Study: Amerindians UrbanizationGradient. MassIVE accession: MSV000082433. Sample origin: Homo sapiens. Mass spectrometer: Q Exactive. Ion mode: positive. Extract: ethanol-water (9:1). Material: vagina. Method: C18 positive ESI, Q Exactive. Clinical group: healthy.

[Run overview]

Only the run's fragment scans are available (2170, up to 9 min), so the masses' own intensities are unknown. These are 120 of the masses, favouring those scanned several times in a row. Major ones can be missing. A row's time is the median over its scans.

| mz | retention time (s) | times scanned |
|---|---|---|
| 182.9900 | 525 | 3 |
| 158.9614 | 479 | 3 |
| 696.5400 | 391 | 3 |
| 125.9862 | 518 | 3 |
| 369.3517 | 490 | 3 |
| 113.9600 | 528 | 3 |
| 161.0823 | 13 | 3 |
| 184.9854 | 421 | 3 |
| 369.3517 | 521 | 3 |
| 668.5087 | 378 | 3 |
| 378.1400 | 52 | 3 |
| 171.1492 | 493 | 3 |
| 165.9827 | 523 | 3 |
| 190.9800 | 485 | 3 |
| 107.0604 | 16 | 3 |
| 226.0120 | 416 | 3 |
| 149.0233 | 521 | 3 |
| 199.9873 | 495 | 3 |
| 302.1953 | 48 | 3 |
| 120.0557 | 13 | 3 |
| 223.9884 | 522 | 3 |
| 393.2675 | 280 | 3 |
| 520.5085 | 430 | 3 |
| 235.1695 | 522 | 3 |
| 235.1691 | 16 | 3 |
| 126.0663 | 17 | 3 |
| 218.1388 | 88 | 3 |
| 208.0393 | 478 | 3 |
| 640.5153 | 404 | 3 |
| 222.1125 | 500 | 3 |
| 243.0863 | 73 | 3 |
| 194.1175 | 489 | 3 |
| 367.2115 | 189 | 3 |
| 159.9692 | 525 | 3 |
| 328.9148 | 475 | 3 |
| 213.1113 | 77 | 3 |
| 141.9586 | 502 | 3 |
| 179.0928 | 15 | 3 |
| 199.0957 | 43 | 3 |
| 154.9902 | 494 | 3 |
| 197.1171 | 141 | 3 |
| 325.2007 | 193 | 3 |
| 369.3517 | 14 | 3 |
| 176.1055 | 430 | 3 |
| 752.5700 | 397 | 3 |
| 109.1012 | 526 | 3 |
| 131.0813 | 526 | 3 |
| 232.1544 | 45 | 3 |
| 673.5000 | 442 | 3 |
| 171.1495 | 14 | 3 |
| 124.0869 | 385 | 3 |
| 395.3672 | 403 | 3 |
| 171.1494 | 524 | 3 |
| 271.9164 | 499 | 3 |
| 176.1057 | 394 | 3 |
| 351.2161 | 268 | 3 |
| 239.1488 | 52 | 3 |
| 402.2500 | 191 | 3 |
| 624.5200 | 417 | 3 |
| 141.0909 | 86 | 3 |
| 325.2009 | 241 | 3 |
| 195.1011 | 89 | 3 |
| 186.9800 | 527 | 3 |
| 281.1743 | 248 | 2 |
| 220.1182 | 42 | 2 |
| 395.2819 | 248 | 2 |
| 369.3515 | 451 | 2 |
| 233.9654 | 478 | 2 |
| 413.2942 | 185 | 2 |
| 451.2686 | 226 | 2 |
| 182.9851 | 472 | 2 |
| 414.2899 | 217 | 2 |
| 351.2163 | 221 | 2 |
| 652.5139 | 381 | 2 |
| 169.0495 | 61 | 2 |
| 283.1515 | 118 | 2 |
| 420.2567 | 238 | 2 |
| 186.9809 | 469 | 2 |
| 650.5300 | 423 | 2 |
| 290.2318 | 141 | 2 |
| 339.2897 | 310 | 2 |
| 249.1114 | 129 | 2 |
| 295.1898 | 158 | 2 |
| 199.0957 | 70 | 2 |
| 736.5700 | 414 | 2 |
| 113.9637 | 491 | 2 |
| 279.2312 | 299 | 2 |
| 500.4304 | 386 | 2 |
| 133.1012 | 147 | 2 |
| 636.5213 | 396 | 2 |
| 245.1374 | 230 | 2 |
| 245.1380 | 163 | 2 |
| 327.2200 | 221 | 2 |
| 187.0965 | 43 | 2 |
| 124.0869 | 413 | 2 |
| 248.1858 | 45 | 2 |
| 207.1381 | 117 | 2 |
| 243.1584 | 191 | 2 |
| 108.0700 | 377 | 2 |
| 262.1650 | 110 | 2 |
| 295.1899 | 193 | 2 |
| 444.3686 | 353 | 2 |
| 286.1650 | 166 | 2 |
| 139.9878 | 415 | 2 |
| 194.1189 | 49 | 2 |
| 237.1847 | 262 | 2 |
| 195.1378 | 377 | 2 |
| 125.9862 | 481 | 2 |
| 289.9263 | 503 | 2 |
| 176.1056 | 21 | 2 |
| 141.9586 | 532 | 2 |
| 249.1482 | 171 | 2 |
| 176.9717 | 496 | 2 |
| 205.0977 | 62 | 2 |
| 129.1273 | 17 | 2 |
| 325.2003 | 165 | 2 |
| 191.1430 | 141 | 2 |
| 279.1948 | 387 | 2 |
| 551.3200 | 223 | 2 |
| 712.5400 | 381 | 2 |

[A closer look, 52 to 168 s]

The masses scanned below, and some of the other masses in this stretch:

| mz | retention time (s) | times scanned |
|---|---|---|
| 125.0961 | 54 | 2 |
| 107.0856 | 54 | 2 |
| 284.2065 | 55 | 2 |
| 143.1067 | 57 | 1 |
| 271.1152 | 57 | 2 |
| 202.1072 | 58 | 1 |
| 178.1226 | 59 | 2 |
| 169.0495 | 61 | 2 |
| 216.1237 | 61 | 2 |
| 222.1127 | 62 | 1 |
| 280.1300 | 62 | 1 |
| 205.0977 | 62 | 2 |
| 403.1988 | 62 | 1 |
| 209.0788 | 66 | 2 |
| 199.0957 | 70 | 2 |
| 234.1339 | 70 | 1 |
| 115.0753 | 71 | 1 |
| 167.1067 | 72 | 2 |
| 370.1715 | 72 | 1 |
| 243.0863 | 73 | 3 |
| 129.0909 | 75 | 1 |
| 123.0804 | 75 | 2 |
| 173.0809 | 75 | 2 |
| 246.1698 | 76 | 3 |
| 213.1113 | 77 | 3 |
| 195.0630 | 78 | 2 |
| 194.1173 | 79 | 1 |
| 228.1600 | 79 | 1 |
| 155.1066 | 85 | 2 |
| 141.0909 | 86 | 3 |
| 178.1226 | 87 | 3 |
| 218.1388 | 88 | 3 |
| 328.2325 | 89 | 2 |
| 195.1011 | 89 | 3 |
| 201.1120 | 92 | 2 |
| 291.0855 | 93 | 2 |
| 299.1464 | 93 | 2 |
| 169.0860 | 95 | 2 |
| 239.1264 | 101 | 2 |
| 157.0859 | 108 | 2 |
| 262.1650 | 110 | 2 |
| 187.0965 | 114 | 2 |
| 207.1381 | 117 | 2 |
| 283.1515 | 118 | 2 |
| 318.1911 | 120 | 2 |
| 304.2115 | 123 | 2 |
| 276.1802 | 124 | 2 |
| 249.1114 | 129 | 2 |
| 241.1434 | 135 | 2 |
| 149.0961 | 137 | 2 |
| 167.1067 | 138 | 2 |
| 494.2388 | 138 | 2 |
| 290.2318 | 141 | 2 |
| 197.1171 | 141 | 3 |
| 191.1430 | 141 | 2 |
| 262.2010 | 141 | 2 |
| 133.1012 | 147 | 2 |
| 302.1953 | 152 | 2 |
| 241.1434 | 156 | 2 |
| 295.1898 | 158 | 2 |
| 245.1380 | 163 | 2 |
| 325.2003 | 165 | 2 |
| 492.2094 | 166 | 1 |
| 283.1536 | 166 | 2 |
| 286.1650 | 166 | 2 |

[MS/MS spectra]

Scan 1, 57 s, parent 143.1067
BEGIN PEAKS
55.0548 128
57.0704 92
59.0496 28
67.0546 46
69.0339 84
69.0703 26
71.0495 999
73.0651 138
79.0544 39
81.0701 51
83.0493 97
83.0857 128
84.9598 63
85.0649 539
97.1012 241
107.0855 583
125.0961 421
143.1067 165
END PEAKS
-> Ion C8H15O2+, likely [M+H]+ of C8H14O2; structure open.
Peak formulas, by exact mass:
  143.1067 C8H15O2+ precursor
  107.0855 C8H11+ (loss of 2 H2O)
  97.1012 C7H13+ (loss of CH2O2)
  85.0649 C5H9O+ (loss of C3H6O)
  83.0857 C6H11+ (loss of C2H4O2)
  83.0493 C5H7O+ (loss of C3H8O)
  81.0701 C6H9+ (loss of C2H6O2)
  73.0651 C4H9O+ (loss of C4H6O)
  71.0495 C4H7O+ (loss of C4H8O)
  69.0339 C4H5O+ (loss of C4H10O)
  67.0546 C5H7+ (loss of C3H8O2)
  57.0704 C4H9+ (loss of C4H6O2)
  55.0548 C4H7+ (loss of C4H8O2)

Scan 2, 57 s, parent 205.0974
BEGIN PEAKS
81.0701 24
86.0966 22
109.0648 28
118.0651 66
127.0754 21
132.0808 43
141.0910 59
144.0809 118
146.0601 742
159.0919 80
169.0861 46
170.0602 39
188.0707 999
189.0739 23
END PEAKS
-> [M+H]+, C11H12N2O2, c1(CC(N)C(=O)O)c[nH]c2ccccc12, Tryptophan [level 2] The spectrum does not separate it from O=C(O)CNCc1c[nH]c2ccccc12.
Peak formulas, by exact mass:
  188.0707 C11H10NO2+ (loss of NH3)
  170.0602 C11H8NO+ (loss of H2O + NH3)
  159.0919 C10H11N2+ (loss of CH2O2)
  146.0601 C9H8NO+ (loss of C2H5NO)
  144.0809 C10H10N+ (loss of CH3NO2)
  132.0808 C9H10N+ (loss of C2H3NO2)
  118.0651 C8H8N+ (loss of C3H5NO2)

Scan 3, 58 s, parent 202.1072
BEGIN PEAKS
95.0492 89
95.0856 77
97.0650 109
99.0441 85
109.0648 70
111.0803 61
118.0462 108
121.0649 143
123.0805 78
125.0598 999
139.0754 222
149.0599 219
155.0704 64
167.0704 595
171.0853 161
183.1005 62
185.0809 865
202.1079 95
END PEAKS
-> The ion is C9H16NO4+.
Peak formulas, by exact mass:
  202.1079 C9H16NO4+ precursor
  185.0809 C9H13O4+ (loss of NH3)
  167.0704 C9H11O3+ (loss of H2O + NH3)
  155.0704 C8H11O3+ (loss of CH5NO)
  149.0599 C9H9O2+ (loss of 2 H2O + NH3)
  139.0754 C8H11O2+ (loss of CH5NO2)
  125.0598 C7H9O2+ (loss of C2H7NO2)
  121.0649 C8H9O+
  111.0803 C7H11O+ (loss of C2H5NO3)
  109.0648 C7H9O+ (loss of C2H7NO3)
  99.0441 C5H7O2+
  97.0650 C6H9O+
  95.0856 C7H11+
  95.0492 C6H7O+

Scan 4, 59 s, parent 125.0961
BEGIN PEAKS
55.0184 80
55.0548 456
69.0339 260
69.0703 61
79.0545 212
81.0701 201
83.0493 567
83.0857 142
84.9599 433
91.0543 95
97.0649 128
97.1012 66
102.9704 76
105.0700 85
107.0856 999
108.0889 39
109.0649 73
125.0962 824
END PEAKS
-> Comes out with scan 1, and the two masses fit one molecule, C8H14O2, as [M+H]+ there and [M+H-H2O]+ here. That would make the ion C8H13O+.
Peak formulas, by exact mass:
  109.0649 C7H9O+ (loss of CH4)
  107.0856 C8H11+ (loss of H2O)
  97.1012 C7H13+ (loss of CO)
  97.0649 C6H9O+ (loss of C2H4)
  91.0543 C7H7+
  83.0857 C6H11+ (loss of C2H2O)
  83.0493 C5H7O+ (loss of C3H6)
  81.0701 C6H9+ (loss of C2H4O)
  79.0545 C6H7+ (loss of C2H6O)
  69.0703 C5H9+ (loss of C3H4O)
  69.0339 C4H5O+ (loss of C4H8)
  55.0548 C4H7+ (loss of C4H6O)
  55.0184 C3H3O+ (loss of C5H10)

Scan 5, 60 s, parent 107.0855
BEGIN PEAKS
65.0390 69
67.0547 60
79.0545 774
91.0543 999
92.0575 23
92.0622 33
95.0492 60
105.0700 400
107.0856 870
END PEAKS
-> The ion is C8H11+.
Peak formulas, by exact mass:
  107.0856 C8H11+ precursor
  91.0543 C7H7+ (loss of CH4)
  79.0545 C6H7+ (loss of C2H4)
  67.0547 C5H7+ (loss of C3H4)
  65.0390 C5H5+ (loss of C3H6)

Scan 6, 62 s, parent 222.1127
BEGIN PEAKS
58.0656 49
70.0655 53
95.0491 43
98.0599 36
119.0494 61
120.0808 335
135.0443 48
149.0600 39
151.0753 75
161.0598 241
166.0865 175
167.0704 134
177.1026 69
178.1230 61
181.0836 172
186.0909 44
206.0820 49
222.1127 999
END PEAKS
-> The ion is C12H16NO3+.
Peak formulas, by exact mass:
  222.1127 C12H16NO3+ precursor
  206.0820 C11H12NO3+ (loss of CH4)
  186.0909 C12H12NO+ (loss of 2 H2O)
  178.1230 C11H16NO+ (loss of CO2)
  167.0704 C9H11O3+ (loss of C3H5N)
  166.0865 C9H12NO2+ (loss of C3H4O)
  161.0598 C10H9O2+ (loss of C2H7NO)
  151.0753 C9H11O2+ (loss of C3H5NO)
  149.0600 C9H9O2+ (loss of C3H7NO)
  135.0443 C8H7O2+ (loss of C4H9NO)
  120.0808 C8H10N+
  119.0494 C8H7O+
  98.0599 C5H8NO+
  95.0491 C6H7O+
  70.0655 C4H8N+
  58.0656 C3H8N+

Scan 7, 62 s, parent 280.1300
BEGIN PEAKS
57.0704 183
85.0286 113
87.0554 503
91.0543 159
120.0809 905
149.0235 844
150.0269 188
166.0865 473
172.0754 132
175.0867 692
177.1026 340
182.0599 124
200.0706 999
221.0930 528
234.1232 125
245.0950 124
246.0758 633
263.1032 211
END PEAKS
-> [M+H]+ of C13H17N3O4. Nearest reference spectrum asparaginyl-phenylalanine, NC(=O)CC(N)C(=O)NC(Cc1ccccc1)C(=O)O; the fit is partial, so an isomer is as likely. (Carboxylic acids and derivatives).
Peak formulas, by exact mass:
  263.1032 C13H15N2O4+ (loss of NH3)
  234.1232 C12H16N3O2+ (loss of CH2O2)
  221.0930 C11H13N2O3+ (loss of C2H5NO)
  200.0706 C12H10NO2+
  182.0599 C12H8NO+
  177.1026 C10H13N2O+
  175.0867 C10H11N2O+
  172.0754 C11H10NO+
  166.0865 C9H12NO2+
  149.0235 C8H5O3+
  120.0809 C8H10N+
  91.0543 C7H7+
  87.0554 C3H7N2O+

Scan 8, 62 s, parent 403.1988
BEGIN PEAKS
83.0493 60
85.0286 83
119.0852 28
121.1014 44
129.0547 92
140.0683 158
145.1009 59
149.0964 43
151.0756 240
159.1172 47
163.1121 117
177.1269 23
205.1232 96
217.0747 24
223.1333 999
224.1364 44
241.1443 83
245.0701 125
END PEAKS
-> Ion C19H31O9+, likely [M+H]+ of C19H30O9; structure open.
Peak formulas, by exact mass:
  241.1443 C13H21O4+
  223.1333 C13H19O3+
  205.1232 C13H17O2+
  163.1121 C11H15O+
  159.1172 C12H15+
  151.0756 C9H11O2+
  145.1009 C11H13+
  129.0547 C6H9O3+
  85.0286 C4H5O2+
  83.0493 C5H7O+

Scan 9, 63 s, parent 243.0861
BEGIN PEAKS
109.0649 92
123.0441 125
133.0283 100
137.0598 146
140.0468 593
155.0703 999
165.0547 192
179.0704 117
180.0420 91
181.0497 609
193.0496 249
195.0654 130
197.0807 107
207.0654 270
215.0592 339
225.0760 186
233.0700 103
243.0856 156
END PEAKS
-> Ion C11H15O6+, likely [M+H]+ of C11H14O6; structure open.
Possible structures for C11H14O6 [M+H]+ (probability):
  0.48 2,3-dihydroxy-1-(4-hydroxy-3,5-dimethoxyphenyl)propan-1-one, COc1cc(C(=O)C(O)CO)cc(OC)c1O
  0.04 methyl 2-hydroxy-2-(4-hydroxy-3,5-dimethoxyphenyl)acetate, COC(=O)C(O)c1cc(OC)c(O)c(OC)c1
  0.48 not listed
Peak formulas, by exact mass:
  243.0856 C11H15O6+ precursor
  225.0760 C11H13O5+ (loss of H2O)
  207.0654 C11H11O4+ (loss of 2 H2O)
  197.0807 C10H13O4+ (loss of CH2O2)
  195.0654 C10H11O4+ (loss of CH4O2)
  193.0496 C10H9O4+
  181.0497 C9H9O4+ (loss of C2H6O2)
  179.0704 C10H11O3+ (loss of CH2O2 + H2O)
  165.0547 C9H9O3+ (loss of C2H6O3)
  155.0703 C8H11O3+ (loss of C3H4O3)
  140.0468 C7H8O3+•
  137.0598 C8H9O2+
  133.0283 C8H5O2+
  123.0441 C7H7O2+
  109.0649 C7H9O+

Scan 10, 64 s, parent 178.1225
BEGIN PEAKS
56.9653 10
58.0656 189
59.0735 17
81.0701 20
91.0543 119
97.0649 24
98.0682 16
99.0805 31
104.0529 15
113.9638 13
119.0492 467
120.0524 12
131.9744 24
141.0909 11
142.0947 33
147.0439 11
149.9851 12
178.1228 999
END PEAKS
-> The ion is C11H16NO+.
Possible structures for C11H16NO [M]+ (probability):
  0.15 (3-formylphenyl)methyl-trimethylazanium, C[N+](C)(C)Cc1cccc(C=O)c1
  0.15 (2-formylphenyl)methyl-trimethylazanium, C[N+](C)(C)Cc1ccccc1C=O
  0.15 trimethyl(phenacyl)azanium, C[N+](C)(C)CC(=O)c1ccccc1
  0.04 (4-formylphenyl)methyl-trimethylazanium, C[N+](C)(C)Cc1ccc(C=O)cc1
  0.51 not listed
Peak formulas, by exact mass:
  178.1228 C11H16NO+ precursor
  119.0492 C8H7O+ (loss of C3H9N)
  99.0805 C6H11O+ (loss of C5H5N)
  97.0649 C6H9O+ (loss of C5H7N)
  91.0543 C7H7+ (loss of C4H9NO)
  81.0701 C6H9+ (loss of C5H7NO)
  58.0656 C3H8N+

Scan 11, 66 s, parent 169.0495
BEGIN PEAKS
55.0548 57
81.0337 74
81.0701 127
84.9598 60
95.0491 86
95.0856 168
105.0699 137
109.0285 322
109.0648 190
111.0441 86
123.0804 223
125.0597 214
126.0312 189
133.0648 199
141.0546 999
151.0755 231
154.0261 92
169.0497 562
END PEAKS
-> Ion C8H9O4+, likely [M+H]+ of C8H8O4; structure open.
Possible structures for C8H8O4 [M+H]+ (probability):
  0.18 2,6-Dimethoxyquinone, COC1=CC(=O)C=C(OC)C1=O
  0.14 2,5-Dimethoxy-1,4-benzoquinone, COC1=CC(=O)C(OC)=CC1=O
  0.05 4,5-dimethoxycyclohexa-3,5-diene-1,2-dione, COC1=CC(=O)C(=O)C=C1OC
  0.04 3,5-dimethoxycyclohexa-3,5-diene-1,2-dione, COC1=CC(=O)C(=O)C(OC)=C1
  0.59 not listed
Peak formulas, by exact mass:
  169.0497 C8H9O4+ precursor
  141.0546 C7H9O3+ (loss of CO)
  126.0312 C6H6O3+•
  125.0597 C7H9O2+ (loss of CO2)
  111.0441 C6H7O2+ (loss of C2H2O2)
  109.0285 C6H5O2+ (loss of C2H4O2)
  95.0491 C6H7O+ (loss of C2H2O3)
  81.0701 C6H9+ (loss of C2O4)
  81.0337 C5H5O+ (loss of C3H4O3)
  55.0548 C4H7+

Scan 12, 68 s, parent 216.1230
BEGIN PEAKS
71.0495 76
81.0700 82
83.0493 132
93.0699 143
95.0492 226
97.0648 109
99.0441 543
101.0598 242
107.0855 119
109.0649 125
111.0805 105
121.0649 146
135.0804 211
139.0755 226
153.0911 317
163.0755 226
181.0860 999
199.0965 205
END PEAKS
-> Ion C10H18NO4+, likely [M+NH4]+ of C10H14O4; structure open.
Possible structures for C10H14O4 [M+NH4]+ (probability):
  0.23 1-(2-methyl-5-oxooxolan-2-yl)pentane-1,4-dione, CC(=O)CCC(=O)C1(C)CCC(=O)O1
  0.03 CC1C2OC3(C)CC(=O)C1CC3(O)O2
  0.74 not listed
Peak formulas, by exact mass:
  199.0965 C10H15O4+ (loss of NH3)
  181.0860 C10H13O3+ (loss of H2O + NH3)
  163.0755 C10H11O2+ (loss of 2 H2O + NH3)
  153.0911 C9H13O2+ (loss of CH5NO2)
  139.0755 C8H11O2+ (loss of C2H7NO2)
  121.0649 C8H9O+
  111.0805 C7H11O+
  109.0649 C7H9O+
  107.0855 C8H11+
  101.0598 C5H9O2+
  99.0441 C5H7O2+
  97.0648 C6H9O+
  95.0492 C6H7O+
  93.0699 C7H9+
  83.0493 C5H7O+
  81.0700 C6H9+
  71.0495 C4H7O+

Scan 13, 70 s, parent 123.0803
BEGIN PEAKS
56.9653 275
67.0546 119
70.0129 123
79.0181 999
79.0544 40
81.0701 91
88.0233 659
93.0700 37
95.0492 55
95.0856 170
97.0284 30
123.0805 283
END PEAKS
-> Ion C8H11O+, likely [M+H]+ of C8H10O; structure open.
Peak formulas, by exact mass:
  95.0856 C7H11+ (loss of CO)
  95.0492 C6H7O+ (loss of C2H4)
  81.0701 C6H9+ (loss of C2H2O)
  79.0544 C6H7+ (loss of C2H4O)
  79.0181 C5H3O+ (loss of C3H8)
  67.0546 C5H7+ (loss of C3H4O)

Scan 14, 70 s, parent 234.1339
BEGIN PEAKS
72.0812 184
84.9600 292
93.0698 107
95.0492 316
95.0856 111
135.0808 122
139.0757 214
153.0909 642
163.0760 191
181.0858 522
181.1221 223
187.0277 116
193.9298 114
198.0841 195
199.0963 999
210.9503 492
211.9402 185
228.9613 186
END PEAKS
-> The ion is C10H20NO5+.
Peak formulas, by exact mass:
  199.0963 C10H15O4+ (loss of H2O + NH3)
  181.0858 C10H13O3+ (loss of 2 H2O + NH3)
  163.0760 C10H11O2+
  153.0909 C9H13O2+
  139.0757 C8H11O2+
  95.0856 C7H11+
  95.0492 C6H7O+
  93.0698 C7H9+

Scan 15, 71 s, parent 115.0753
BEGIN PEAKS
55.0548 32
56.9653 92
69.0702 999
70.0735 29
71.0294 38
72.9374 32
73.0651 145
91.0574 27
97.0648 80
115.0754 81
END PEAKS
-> Ion C6H11O2+, likely [M+H]+ of C6H10O2; structure open. Class: Lactones.
Possible structures for C6H10O2 [M+H]+ (probability):
  0.27 Caprolactone, O=C1CCCCCO1
  0.05 5-Hexanolide, CC1CCCC(=O)O1
  0.04 Gamma-Caprolactone, CCC1CCC(=O)O1
  0.64 not listed
Peak formulas, by exact mass:
  115.0754 C6H11O2+ precursor
  97.0648 C6H9O+ (loss of H2O)
  73.0651 C4H9O+ (loss of C2H2O)
  69.0702 C5H9+ (loss of CH2O2)

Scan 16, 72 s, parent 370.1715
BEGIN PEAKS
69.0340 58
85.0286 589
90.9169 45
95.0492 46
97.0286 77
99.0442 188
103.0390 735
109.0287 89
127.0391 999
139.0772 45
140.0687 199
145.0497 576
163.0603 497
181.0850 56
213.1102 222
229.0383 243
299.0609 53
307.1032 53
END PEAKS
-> Ion C14H28NO10+, likely [M+NH4]+ of C14H24O10; structure open. Class: Saccharolipids.
Possible structures for C14H24O10 [M+NH4]+ (probability):
  0.23 CCOC1OC(COC(=O)CC(C)(O)CC(=O)O)C(O)C(O)C1O
  0.07 CCOC1OC(CO)C(OC(=O)CC(C)(O)CC(=O)O)C(O)C1O
  0.70 not listed
Peak formulas, by exact mass:
  307.1032 C12H19O9+
  181.0850 C10H13O3+
  163.0603 C6H11O5+
  145.0497 C6H9O4+
  127.0391 C6H7O3+
  109.0287 C6H5O2+
  103.0390 C4H7O3+
  99.0442 C5H7O2+
  97.0286 C5H5O2+
  95.0492 C6H7O+
  85.0286 C4H5O2+
  69.0340 C4H5O+

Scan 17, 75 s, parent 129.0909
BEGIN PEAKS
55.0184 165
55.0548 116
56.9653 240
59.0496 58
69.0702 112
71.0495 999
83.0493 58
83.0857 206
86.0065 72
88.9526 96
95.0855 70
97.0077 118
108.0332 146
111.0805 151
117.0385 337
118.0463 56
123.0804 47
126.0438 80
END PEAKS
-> Ion C7H13O2+, likely [M+H]+ of C7H12O2; structure open.
Peak formulas, by exact mass:
  111.0805 C7H11O+ (loss of H2O)
  83.0857 C6H11+ (loss of CH2O2)
  83.0493 C5H7O+ (loss of C2H6O)
  71.0495 C4H7O+ (loss of C3H6O)
  69.0702 C5H9+ (loss of C2H4O2)
  59.0496 C3H7O+ (loss of C4H6O)
  55.0548 C4H7+ (loss of C3H6O2)
  55.0184 C3H3O+ (loss of C4H10O)

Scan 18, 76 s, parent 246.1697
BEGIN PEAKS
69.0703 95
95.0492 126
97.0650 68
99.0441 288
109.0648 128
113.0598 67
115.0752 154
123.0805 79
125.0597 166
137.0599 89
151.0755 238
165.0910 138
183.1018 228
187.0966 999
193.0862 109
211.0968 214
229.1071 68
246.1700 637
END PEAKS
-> The ion is C12H24NO4+.
Peak formulas, by exact mass:
  246.1700 C12H24NO4+ precursor
  187.0966 C9H15O4+ (loss of C3H9N)
  183.1018 C10H15O3+
  165.0910 C10H13O2+
  151.0755 C9H11O2+
  125.0597 C7H9O2+
  115.0752 C6H11O2+
  113.0598 C6H9O2+
  109.0648 C7H9O+
  99.0441 C5H7O2+
  97.0650 C6H9O+
  95.0492 C6H7O+
  69.0703 C5H9+

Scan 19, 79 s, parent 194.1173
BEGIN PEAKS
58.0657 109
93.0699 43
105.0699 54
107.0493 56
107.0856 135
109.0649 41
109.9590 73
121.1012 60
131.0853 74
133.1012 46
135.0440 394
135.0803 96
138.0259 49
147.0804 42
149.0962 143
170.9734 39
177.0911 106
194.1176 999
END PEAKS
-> The ion is C11H16NO2+.
Peak formulas, by exact mass:
  194.1176 C11H16NO2+ precursor
  177.0911 C11H13O2+ (loss of NH3)
  147.0804 C10H11O+ (loss of CH5NO)
  135.0440 C8H7O2+ (loss of C3H9N)
  131.0853 C10H11+ (loss of CH5NO2)
  109.0649 C7H9O+ (loss of C4H7NO)
  107.0856 C8H11+ (loss of C3H5NO2)
  107.0493 C7H7O+ (loss of C4H9NO)
  105.0699 C8H9+ (loss of C3H7NO2)
  93.0699 C7H9+

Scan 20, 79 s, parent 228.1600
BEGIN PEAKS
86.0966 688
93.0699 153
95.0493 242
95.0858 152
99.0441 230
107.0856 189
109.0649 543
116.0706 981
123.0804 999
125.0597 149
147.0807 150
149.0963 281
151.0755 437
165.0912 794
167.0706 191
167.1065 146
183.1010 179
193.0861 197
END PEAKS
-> The ion is C12H22NO3+.
Peak formulas, by exact mass:
  183.1010 C10H15O3+ (loss of C2H7N)
  167.1065 C10H15O2+ (loss of C2H7NO)
  165.0912 C10H13O2+
  151.0755 C9H11O2+
  147.0807 C10H11O+
  125.0597 C7H9O2+
  109.0649 C7H9O+
  107.0856 C8H11+
  99.0441 C5H7O2+
  95.0858 C7H11+
  95.0493 C6H7O+
  93.0699 C7H9+

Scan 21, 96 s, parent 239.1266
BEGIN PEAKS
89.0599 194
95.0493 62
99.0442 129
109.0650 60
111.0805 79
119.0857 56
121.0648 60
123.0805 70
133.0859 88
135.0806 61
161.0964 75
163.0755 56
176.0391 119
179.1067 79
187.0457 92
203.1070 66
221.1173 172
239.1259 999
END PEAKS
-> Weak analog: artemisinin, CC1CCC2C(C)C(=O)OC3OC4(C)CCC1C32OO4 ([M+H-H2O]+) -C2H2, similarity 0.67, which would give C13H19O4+. Tentative formulas, best first: C13H19O4+, score 0.84. The first would be C13H18O4 as [M+H]+. Assuming C13H19O4+: peaks explained: 221.1173 C13H17O3+, 203.1070 C13H15O2+, 179.1067 C11H15O2+, 163.0755 C10H11O2+, 161.0964 C11H13O+, 121.0648 C8H9O+, 119.0857 C9H11+, 111.0805 C7H11O+, 109.0650 C7H9O+, 99.0442 C5H7O2+, 95.0493 C6H7O+, 89.0599 C4H9O2+. Mass differences fit H2O to 221.1173, C2H4O2 to 179.1067.

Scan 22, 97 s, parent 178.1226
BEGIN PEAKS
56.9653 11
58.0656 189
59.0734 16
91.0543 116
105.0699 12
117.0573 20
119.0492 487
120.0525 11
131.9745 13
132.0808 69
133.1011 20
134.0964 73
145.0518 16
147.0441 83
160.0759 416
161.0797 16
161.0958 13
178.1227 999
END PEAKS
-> Ion C11H16NO+, likely [M]+ of C11H16NO; structure open.
Possible structures for C11H16NO [M]+ (probability):
  0.19 (2-formylphenyl)methyl-trimethylazanium, C[N+](C)(C)Cc1ccccc1C=O
  0.05 (3-formylphenyl)methyl-trimethylazanium, C[N+](C)(C)Cc1cccc(C=O)c1
  0.03 trimethyl(phenacyl)azanium, C[N+](C)(C)CC(=O)c1ccccc1
  0.73 not listed
Peak formulas, by exact mass:
  178.1227 C11H16NO+ precursor
  134.0964 C9H12N+ (loss of C2H4O)
  132.0808 C9H10N+ (loss of C2H6O)
  119.0492 C8H7O+ (loss of C3H9N)
  91.0543 C7H7+ (loss of C4H9NO)
  58.0656 C3H8N+

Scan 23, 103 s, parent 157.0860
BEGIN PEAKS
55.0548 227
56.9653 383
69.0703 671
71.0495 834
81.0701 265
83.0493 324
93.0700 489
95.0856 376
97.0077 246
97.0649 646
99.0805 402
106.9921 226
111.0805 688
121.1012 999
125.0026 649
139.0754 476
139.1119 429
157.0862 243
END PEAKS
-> Ion C8H13O3+, likely [M+H]+ of C8H12O3; structure open.
Peak formulas, by exact mass:
  157.0862 C8H13O3+ precursor
  139.0754 C8H11O2+ (loss of H2O)
  111.0805 C7H11O+ (loss of CH2O2)
  99.0805 C6H11O+ (loss of C2H2O2)
  97.0649 C6H9O+ (loss of C2H4O2)
  95.0856 C7H11+ (loss of CH2O3)
  93.0700 C7H9+ (loss of CH2O2 + H2O)
  83.0493 C5H7O+ (loss of C3H6O2)
  81.0701 C6H9+ (loss of C2H4O3)
  71.0495 C4H7O+ (loss of C4H6O2)
  69.0703 C5H9+ (loss of C3H4O3)
  55.0548 C4H7+

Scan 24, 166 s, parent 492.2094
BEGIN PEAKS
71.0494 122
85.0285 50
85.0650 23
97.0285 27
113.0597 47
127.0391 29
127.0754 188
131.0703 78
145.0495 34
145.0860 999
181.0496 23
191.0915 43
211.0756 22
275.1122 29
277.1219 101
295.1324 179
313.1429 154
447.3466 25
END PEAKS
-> Ion C21H34NO12+, likely [M+NH4]+ of C21H30O12; structure open.
Peak formulas, by exact mass:
  313.1429 C19H21O4+
  295.1324 C19H19O3+
  191.0915 C8H15O5+
  145.0860 C7H13O3+
  131.0703 C6H11O3+
  127.0754 C7H11O2+
  113.0597 C6H9O2+
  85.0285 C4H5O2+
  71.0494 C4H7O+

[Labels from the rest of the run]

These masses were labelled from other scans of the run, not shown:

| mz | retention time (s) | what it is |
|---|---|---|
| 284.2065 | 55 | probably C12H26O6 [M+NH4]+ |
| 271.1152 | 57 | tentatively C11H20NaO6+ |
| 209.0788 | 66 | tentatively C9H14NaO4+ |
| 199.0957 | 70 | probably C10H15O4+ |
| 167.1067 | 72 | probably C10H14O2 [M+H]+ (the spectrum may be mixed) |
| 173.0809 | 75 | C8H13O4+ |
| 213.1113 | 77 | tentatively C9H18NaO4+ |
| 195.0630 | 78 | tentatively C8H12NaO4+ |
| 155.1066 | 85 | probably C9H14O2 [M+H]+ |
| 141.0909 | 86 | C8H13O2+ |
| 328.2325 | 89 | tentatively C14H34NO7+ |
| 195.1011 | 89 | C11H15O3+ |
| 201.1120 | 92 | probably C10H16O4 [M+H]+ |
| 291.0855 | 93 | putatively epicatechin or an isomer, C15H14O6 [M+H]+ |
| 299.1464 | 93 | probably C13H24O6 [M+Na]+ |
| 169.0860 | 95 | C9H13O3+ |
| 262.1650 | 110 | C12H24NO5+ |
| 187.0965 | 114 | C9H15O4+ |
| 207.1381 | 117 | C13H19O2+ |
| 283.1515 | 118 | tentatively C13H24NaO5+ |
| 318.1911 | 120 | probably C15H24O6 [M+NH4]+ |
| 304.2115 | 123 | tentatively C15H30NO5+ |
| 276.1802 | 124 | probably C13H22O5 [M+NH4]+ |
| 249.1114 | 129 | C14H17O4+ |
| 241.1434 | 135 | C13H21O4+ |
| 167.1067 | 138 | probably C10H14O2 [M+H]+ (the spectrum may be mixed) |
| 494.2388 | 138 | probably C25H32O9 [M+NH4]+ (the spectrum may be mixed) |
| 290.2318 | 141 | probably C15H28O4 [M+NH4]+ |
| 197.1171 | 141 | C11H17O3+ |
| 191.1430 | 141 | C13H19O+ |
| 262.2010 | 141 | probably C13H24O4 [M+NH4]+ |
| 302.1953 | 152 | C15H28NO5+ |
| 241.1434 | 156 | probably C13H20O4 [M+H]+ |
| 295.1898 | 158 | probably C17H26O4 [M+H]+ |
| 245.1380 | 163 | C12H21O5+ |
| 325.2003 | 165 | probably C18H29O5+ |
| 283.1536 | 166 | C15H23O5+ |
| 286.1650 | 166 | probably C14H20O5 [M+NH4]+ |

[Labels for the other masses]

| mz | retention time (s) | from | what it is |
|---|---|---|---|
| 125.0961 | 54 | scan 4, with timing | probably [M+H-H2O]+ of the molecule that gives 143.1067 (C8H14O2) |
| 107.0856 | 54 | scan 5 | C8H11+ |
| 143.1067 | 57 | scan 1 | probably C8H14O2 [M+H]+ |
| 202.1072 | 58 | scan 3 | C9H16NO4+ |
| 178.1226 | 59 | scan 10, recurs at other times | C11H16NO+ (perhaps background, or a peak's tail) |
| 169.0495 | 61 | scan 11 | probably C8H8O4 [M+H]+ |
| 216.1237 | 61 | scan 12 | probably C10H14O4 [M+NH4]+ |
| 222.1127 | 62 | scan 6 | C12H16NO3+ |
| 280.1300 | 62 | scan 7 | tentatively asparaginyl-phenylalanine or an isomer, C13H17N3O4 [M+H]+ |
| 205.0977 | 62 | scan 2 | putatively Tryptophan or an isomer, C11H12N2O2 [M+H]+ |
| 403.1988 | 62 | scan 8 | probably C19H30O9 [M+H]+ |
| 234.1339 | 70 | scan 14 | C10H20NO5+ |
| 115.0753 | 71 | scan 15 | probably C6H10O2 [M+H]+ |
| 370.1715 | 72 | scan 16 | probably C14H24O10 [M+NH4]+ |
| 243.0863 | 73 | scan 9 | probably C11H14O6 [M+H]+ |
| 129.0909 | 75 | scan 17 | probably C7H12O2 [M+H]+ |
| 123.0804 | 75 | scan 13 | probably C8H10O [M+H]+ |
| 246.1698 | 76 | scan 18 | C12H24NO4+ |
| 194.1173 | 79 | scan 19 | C11H16NO2+ |
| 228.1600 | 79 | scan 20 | C12H22NO3+ |
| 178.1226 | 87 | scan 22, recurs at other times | probably C11H16NO [M]+ (perhaps background, or a peak's tail) |
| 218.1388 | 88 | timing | probably [M+NH4]+ of the molecule that gives 201.1120 (C10H16O4) |
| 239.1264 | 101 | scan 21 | unknown |
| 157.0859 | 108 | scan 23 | probably C8H12O3 [M+H]+ |
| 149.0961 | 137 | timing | probably [M+H-H2O]+ of the molecule that gives 167.1067 (C10H14O2) |
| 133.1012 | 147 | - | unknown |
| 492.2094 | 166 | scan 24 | probably C21H30O12 [M+NH4]+ |

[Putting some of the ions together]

- At 57 s, 2 masses probably come from one molecule, C8H14O2: 143.1067 [M+H]+ and 125.0961 [M+H-H2O]+.
- At 92 s, 2 masses probably come from one molecule, C10H16O4: 201.1120 [M+H]+ and 218.1388 [M+NH4]+.
- At 138 s, 2 masses probably come from one molecule, C10H14O2: 167.1067 [M+H]+ and 149.0961 [M+H-H2O]+.